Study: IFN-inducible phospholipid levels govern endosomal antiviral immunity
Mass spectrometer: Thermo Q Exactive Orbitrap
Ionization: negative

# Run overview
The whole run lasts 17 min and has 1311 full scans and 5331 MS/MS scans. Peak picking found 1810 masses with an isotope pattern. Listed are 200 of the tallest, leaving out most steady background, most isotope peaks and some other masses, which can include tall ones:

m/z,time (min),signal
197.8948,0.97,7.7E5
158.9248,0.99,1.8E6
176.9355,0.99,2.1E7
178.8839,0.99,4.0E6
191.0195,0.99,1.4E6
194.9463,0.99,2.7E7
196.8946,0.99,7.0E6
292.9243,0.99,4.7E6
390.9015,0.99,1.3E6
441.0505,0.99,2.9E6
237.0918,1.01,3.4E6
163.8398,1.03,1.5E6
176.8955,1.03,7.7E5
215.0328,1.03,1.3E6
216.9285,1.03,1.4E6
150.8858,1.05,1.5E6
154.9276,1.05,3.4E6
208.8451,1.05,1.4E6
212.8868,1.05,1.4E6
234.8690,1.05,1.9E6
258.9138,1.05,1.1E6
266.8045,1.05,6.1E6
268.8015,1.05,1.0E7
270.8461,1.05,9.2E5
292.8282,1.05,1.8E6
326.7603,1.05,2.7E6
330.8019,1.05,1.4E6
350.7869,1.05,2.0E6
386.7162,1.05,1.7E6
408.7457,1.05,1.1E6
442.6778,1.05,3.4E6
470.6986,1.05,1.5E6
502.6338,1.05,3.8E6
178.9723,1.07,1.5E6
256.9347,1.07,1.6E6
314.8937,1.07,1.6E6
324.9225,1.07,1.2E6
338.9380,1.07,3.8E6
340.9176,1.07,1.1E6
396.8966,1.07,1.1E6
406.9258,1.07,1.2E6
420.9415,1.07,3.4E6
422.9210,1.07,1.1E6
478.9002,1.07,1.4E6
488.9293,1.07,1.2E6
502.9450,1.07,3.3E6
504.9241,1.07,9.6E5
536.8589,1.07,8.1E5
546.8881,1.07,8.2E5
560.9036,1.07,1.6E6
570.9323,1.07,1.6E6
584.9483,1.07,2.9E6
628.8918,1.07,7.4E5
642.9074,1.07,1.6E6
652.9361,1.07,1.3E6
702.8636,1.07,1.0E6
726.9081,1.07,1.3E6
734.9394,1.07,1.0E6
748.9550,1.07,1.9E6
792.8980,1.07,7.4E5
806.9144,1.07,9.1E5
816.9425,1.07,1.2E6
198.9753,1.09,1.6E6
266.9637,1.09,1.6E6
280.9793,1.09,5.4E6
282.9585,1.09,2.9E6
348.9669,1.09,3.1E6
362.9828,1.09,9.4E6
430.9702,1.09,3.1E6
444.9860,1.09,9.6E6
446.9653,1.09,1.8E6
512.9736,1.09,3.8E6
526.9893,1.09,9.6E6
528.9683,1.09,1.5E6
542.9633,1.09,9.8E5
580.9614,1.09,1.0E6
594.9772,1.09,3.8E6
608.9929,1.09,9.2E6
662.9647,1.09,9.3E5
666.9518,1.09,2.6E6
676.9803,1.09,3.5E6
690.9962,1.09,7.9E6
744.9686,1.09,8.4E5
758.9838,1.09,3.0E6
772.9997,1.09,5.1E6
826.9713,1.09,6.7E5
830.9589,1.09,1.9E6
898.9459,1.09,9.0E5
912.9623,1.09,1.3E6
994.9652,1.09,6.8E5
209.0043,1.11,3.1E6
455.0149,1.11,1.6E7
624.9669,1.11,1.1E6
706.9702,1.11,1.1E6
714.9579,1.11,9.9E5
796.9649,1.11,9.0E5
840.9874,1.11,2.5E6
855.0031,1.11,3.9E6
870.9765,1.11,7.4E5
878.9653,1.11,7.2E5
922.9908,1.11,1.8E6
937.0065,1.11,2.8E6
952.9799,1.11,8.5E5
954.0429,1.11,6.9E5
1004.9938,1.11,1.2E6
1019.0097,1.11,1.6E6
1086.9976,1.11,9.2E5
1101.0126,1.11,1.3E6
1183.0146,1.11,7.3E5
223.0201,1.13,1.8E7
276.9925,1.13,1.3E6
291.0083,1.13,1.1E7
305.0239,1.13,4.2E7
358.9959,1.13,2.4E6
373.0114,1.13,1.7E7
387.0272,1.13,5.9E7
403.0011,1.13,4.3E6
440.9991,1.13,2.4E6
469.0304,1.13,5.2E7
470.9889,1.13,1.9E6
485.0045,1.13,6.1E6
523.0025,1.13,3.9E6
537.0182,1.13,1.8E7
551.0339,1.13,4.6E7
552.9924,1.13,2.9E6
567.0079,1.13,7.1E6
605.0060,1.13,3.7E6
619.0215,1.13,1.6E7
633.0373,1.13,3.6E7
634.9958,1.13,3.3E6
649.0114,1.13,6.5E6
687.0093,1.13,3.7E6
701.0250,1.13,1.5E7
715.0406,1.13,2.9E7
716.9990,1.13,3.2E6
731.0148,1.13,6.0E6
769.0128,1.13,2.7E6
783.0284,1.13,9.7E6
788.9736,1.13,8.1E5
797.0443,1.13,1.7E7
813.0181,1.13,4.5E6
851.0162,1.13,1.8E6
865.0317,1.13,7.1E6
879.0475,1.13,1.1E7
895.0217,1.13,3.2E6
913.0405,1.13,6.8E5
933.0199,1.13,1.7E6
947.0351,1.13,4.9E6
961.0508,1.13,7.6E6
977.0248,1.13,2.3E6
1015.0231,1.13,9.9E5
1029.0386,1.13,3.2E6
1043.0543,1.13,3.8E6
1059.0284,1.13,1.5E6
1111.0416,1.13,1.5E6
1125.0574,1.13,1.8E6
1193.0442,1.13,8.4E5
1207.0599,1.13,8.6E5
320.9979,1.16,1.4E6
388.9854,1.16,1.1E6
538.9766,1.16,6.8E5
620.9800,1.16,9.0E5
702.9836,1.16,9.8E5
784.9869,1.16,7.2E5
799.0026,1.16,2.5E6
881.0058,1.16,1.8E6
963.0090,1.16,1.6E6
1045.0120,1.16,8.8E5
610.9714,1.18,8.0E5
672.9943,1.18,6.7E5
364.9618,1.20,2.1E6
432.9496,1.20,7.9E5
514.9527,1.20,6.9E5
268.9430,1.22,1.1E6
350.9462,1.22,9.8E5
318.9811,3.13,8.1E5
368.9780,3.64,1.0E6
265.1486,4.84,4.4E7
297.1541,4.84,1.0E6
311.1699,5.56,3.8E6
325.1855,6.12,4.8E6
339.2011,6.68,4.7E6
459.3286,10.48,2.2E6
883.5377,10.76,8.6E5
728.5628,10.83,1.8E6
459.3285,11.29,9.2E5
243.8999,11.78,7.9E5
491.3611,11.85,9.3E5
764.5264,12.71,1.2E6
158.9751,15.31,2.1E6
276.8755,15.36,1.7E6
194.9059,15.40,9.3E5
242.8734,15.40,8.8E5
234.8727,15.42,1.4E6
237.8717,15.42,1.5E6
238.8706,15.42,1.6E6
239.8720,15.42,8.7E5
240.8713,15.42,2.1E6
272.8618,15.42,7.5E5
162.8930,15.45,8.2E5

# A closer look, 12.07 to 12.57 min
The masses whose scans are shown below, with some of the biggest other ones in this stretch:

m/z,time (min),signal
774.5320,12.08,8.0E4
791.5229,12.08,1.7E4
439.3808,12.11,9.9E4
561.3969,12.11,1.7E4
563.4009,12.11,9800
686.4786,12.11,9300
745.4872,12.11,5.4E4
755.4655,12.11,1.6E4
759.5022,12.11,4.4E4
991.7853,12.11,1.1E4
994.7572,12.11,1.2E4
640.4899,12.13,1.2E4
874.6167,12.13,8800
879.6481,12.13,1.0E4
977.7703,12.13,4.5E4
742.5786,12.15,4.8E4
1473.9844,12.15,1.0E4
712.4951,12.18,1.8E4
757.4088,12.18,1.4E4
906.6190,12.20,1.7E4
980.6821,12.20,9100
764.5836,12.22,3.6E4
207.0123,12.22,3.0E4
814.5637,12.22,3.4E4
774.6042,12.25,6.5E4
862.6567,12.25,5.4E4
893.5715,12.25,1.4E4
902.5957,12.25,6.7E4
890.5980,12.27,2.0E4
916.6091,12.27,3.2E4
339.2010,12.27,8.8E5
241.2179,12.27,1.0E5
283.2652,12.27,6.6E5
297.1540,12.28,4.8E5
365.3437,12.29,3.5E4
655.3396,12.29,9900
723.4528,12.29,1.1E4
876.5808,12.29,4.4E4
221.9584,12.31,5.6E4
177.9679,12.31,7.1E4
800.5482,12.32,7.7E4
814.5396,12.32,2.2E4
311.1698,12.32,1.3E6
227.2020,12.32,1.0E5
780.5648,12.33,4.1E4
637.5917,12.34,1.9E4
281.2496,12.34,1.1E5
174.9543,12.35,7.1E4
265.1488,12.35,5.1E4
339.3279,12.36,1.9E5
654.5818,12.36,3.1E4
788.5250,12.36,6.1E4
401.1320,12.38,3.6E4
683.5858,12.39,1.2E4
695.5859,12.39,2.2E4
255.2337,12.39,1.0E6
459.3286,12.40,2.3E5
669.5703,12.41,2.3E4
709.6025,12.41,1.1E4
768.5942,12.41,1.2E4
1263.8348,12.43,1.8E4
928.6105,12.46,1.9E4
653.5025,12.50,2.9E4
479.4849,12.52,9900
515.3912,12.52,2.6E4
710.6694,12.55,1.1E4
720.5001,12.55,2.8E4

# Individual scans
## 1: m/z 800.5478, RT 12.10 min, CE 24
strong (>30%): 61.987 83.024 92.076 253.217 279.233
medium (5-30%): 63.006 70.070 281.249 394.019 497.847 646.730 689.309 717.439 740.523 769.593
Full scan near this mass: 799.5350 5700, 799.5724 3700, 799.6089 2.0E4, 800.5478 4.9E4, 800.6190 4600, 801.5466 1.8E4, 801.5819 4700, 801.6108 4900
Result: Fragments: 281.249 C18H33O2-, 279.233 C18H31O2-, 253.217 C16H29O2-. Level 3: PC 16:1_18:2 | C42H78NO8P | [M+HCOO]-.

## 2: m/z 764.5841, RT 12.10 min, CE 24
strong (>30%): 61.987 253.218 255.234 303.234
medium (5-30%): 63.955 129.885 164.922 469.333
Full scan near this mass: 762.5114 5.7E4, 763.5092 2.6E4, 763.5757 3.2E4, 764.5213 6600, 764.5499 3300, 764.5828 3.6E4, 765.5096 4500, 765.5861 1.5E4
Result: Assigned product ions: 303.234 C20H31O2-, 255.234 C16H31O2-, 253.218 C16H29O2-. Tentative composition C41H83NO9P-.

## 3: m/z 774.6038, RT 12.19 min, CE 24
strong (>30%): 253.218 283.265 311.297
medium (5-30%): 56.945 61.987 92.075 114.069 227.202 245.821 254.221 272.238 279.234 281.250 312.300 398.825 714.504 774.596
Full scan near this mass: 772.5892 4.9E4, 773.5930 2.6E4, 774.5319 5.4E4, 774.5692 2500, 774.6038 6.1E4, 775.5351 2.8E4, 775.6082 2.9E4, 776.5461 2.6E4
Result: A weak lead: PE 38:0, C43H86NO8P, [M-H]-. A better scan would help confirm this.

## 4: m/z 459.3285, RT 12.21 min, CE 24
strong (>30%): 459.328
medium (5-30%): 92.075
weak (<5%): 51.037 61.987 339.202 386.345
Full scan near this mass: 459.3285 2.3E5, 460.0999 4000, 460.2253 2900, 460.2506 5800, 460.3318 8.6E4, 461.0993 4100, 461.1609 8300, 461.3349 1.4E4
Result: Tentative composition C32H43O2-. Possibly formed in the source.

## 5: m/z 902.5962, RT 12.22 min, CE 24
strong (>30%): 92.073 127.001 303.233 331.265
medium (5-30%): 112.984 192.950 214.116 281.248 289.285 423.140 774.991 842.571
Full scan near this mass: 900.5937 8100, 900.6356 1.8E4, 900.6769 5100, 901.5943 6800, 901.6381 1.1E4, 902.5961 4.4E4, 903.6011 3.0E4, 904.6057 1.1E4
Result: Assigned ions: 842.571 C49H81NO8P-, 331.265 C22H35O2-, 303.233 C20H31O2-. Fragments are those of a phosphatidylcholine. Mass fits PC 20:4_22:4, C50H84NO8P, as [M+HCOO]-.

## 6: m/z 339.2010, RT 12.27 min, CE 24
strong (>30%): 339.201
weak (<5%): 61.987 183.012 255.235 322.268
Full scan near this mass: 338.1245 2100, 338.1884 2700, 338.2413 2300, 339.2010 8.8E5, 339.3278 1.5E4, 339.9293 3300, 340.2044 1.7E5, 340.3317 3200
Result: Tentative composition C19H31O3S-. A better scan would help confirm this.

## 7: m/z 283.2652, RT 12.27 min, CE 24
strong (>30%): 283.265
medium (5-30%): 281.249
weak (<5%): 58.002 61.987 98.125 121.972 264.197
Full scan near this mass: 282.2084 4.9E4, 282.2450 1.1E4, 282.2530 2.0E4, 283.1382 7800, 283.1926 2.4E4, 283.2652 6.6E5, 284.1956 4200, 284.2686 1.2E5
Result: Composition C18H35O2-; not identified further. A better scan would help confirm this.

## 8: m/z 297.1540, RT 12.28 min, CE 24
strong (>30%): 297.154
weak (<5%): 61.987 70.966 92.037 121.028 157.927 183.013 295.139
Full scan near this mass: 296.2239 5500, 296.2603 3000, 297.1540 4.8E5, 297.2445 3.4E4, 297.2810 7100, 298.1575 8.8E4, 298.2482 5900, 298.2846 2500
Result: Composition C16H25O3S-; not identified further. A better scan would help confirm this.

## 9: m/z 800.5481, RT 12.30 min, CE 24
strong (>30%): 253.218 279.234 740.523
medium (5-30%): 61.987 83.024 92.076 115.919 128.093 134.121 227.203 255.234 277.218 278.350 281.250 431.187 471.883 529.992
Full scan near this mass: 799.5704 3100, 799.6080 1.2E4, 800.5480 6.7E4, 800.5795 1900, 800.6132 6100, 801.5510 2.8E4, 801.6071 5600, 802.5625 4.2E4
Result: Peaks explained: 740.523 C41H75NO8P-, 279.234 C18H31O2-, 277.218 C18H29O2-, 253.218 C16H29O2-. [M+HCOO]- of PC 34:3, C42H78NO8P (rule-based lipid annotation).

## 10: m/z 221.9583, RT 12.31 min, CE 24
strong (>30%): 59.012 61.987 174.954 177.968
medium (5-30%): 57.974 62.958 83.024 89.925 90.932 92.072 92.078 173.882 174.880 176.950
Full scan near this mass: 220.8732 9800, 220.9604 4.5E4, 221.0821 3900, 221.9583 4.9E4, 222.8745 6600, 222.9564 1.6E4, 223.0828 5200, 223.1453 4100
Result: Reads as inorganic or metal-containing ion.

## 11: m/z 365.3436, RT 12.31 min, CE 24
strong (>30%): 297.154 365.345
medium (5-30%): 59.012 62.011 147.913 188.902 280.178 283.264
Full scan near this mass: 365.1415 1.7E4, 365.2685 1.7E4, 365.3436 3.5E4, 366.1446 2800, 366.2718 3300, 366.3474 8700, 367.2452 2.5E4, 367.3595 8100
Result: Tentative composition C24H45O2-. Some main peaks are unassigned, so the spectrum may be mixed.

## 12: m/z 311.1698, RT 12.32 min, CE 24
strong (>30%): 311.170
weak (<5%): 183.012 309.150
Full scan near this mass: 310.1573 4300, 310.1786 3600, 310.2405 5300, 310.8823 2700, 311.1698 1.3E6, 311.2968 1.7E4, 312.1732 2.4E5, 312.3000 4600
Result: Ion C17H27O3S-, likely [M-H]- of C17H28O3S; structure open. Likely class: Benzene and substituted derivatives. A better scan would help confirm this.

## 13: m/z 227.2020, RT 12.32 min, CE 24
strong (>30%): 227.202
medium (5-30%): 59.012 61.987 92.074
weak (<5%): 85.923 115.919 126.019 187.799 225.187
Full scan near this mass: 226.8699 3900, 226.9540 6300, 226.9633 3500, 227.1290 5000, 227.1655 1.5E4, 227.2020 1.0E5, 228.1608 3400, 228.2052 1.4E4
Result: Tentative composition C14H27O2-. Possibly formed in the source.

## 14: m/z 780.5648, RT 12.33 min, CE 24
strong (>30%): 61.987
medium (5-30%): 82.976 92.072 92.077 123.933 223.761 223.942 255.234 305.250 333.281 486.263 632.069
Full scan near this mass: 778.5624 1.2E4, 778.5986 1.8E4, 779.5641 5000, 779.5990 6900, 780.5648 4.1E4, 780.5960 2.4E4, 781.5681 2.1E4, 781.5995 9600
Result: Tentative composition C42H79NNaO10-. This ion alone may not settle the call.

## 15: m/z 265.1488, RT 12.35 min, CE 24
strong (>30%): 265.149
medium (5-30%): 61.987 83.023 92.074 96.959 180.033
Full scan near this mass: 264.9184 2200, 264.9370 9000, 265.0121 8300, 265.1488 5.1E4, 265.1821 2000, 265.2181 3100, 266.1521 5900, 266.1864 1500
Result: Tentative composition C12H25O4S-.

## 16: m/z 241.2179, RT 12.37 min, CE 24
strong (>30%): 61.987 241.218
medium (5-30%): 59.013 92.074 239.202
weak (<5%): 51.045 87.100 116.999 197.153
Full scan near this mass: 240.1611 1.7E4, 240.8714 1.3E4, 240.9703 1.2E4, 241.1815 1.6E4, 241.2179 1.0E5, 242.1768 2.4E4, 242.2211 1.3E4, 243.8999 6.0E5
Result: Tentative composition C15H29O2-. Possibly formed in the source.

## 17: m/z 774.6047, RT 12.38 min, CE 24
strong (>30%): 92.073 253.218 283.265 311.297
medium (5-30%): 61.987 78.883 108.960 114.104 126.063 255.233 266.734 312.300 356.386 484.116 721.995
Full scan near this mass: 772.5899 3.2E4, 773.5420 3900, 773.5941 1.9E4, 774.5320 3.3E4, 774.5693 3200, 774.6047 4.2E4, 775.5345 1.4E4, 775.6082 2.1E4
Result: Fragment formulas: 283.265 C18H35O2-, 255.233 C16H31O2-, 253.218 C16H29O2-. Tentative composition C43H85NO8P-.

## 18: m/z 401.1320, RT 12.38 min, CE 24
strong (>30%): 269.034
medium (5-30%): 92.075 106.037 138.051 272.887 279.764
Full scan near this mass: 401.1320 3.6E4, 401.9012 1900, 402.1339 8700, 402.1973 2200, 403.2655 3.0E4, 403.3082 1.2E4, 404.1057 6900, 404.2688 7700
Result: Ranked ion formulas (unconfirmed): C17H26N2O5PS- 0.27. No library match.

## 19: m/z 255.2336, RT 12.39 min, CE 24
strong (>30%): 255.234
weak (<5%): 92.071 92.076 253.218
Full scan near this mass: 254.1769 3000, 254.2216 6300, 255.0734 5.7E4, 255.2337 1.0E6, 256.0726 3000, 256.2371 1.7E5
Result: Tentative composition C16H31O2-. Possibly formed in the source.

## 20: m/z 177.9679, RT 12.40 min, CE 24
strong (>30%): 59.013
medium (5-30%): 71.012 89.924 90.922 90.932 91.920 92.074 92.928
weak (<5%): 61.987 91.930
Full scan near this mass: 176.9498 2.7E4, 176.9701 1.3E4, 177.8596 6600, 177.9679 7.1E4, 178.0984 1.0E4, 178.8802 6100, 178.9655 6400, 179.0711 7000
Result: Reads as inorganic or metal-containing ion.

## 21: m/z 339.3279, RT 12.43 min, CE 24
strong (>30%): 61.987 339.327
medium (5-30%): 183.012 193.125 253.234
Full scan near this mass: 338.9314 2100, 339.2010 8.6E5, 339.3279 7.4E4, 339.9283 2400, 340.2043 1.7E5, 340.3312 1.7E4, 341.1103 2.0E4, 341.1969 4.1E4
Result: Tentative composition C22H43O2-. The spectrum may be mixed.

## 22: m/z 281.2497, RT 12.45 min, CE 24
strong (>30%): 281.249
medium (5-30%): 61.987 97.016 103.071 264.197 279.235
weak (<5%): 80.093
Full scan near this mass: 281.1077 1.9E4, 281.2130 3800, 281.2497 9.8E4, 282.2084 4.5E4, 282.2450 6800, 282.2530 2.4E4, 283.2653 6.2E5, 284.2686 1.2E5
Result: Tentative composition C18H33O2-. Possibly formed in the source.

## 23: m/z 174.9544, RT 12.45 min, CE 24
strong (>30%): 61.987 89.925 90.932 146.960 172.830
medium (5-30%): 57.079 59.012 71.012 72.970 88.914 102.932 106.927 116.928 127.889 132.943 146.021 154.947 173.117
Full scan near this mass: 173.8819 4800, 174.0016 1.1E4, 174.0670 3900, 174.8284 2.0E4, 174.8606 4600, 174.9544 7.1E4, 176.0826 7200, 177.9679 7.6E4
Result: Reads as inorganic or metal-containing ion.

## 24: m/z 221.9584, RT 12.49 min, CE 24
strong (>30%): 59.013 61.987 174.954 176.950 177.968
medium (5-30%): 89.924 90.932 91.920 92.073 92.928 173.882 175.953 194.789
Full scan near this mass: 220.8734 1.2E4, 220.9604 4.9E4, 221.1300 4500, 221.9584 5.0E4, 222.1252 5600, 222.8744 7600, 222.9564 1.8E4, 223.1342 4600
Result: Reads as inorganic or metal-containing ion.

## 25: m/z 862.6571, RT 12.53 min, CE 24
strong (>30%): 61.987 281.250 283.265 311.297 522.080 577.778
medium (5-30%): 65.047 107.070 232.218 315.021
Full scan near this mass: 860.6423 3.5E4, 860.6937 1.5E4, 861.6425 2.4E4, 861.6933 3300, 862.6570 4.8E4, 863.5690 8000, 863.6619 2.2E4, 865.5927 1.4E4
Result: Tentative composition C47H93NO10P-.

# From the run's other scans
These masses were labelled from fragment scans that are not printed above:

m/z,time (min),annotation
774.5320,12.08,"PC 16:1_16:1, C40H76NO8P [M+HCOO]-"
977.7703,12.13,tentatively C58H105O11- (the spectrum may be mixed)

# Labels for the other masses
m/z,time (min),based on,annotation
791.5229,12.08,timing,probably [M+NO3]- of the molecule that gives 774.5320 (PC 16:1_16:1)
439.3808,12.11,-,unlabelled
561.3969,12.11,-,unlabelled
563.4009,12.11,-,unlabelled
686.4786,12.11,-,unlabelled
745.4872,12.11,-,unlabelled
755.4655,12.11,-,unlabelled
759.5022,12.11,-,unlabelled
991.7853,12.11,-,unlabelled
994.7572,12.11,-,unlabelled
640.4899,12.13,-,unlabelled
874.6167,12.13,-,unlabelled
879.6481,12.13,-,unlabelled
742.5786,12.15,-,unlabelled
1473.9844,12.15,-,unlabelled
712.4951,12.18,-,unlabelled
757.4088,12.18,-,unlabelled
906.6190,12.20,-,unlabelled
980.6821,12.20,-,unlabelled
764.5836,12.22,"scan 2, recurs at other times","tentatively C41H83NO9P- (perhaps background, or a peak's tail)"
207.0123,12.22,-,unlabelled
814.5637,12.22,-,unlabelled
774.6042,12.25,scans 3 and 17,"tentatively PE 38:0, C43H86NO8P [M-H]-"
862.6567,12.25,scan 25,tentatively C47H93NO10P-
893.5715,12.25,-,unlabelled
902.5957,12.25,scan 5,"PC 20:4_22:4, C50H84NO8P [M+HCOO]-"
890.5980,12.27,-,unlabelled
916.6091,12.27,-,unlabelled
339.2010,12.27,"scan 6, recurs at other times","tentatively C19H31O3S- (perhaps background, or a peak's tail)"
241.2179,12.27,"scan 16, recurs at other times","tentatively C15H29O2- (perhaps background, or a peak's tail)"
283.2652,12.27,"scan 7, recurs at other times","probably C18H35O2- (perhaps background, or a peak's tail)"
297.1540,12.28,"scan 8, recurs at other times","probably C16H25O3S- (perhaps background, or a peak's tail)"
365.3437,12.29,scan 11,tentatively C24H45O2- (the spectrum may be mixed)
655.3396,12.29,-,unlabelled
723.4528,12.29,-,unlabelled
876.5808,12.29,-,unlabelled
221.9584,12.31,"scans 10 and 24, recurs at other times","probably an inorganic or metal-containing ion (perhaps background, or a peak's tail)"
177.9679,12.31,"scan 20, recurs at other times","probably an inorganic or metal-containing ion (perhaps background, or a peak's tail)"
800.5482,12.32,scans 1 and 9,"PC 16:1_18:2, C42H78NO8P [M+HCOO]-"
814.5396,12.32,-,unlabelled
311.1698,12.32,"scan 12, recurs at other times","probably C17H28O3S [M-H]- (perhaps background, or a peak's tail)"
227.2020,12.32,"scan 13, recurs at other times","tentatively C14H27O2- (perhaps background, or a peak's tail)"
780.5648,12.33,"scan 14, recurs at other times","tentatively C42H79NNaO10- (perhaps background, or a peak's tail)"
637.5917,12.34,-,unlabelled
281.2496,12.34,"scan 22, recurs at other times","tentatively C18H33O2- (perhaps background, or a peak's tail)"
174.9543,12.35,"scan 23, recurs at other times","probably an inorganic or metal-containing ion (perhaps background, or a peak's tail)"
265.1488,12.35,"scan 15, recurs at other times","tentatively C12H25O4S- (perhaps background, or a peak's tail)"
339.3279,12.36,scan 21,tentatively C22H43O2- (the spectrum may be mixed)
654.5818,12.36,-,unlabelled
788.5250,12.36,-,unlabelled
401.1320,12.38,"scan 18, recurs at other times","unlabelled (perhaps background, or a peak's tail)"
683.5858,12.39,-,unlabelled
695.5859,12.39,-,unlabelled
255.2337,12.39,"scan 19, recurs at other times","tentatively C16H31O2- (perhaps background, or a peak's tail)"
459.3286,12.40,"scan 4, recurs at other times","tentatively C32H43O2- (perhaps background, or a peak's tail)"
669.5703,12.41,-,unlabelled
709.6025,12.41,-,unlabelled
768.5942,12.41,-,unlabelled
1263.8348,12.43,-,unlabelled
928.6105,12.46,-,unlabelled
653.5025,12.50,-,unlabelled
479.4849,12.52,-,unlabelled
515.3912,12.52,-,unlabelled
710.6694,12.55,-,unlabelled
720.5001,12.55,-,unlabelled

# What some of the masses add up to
- At 12.08 min, 2 masses probably come from one molecule, PC 16:1_16:1 (C40H76NO8P): 774.5320 [M+HCOO]- and 791.5229 [M+NO3]-.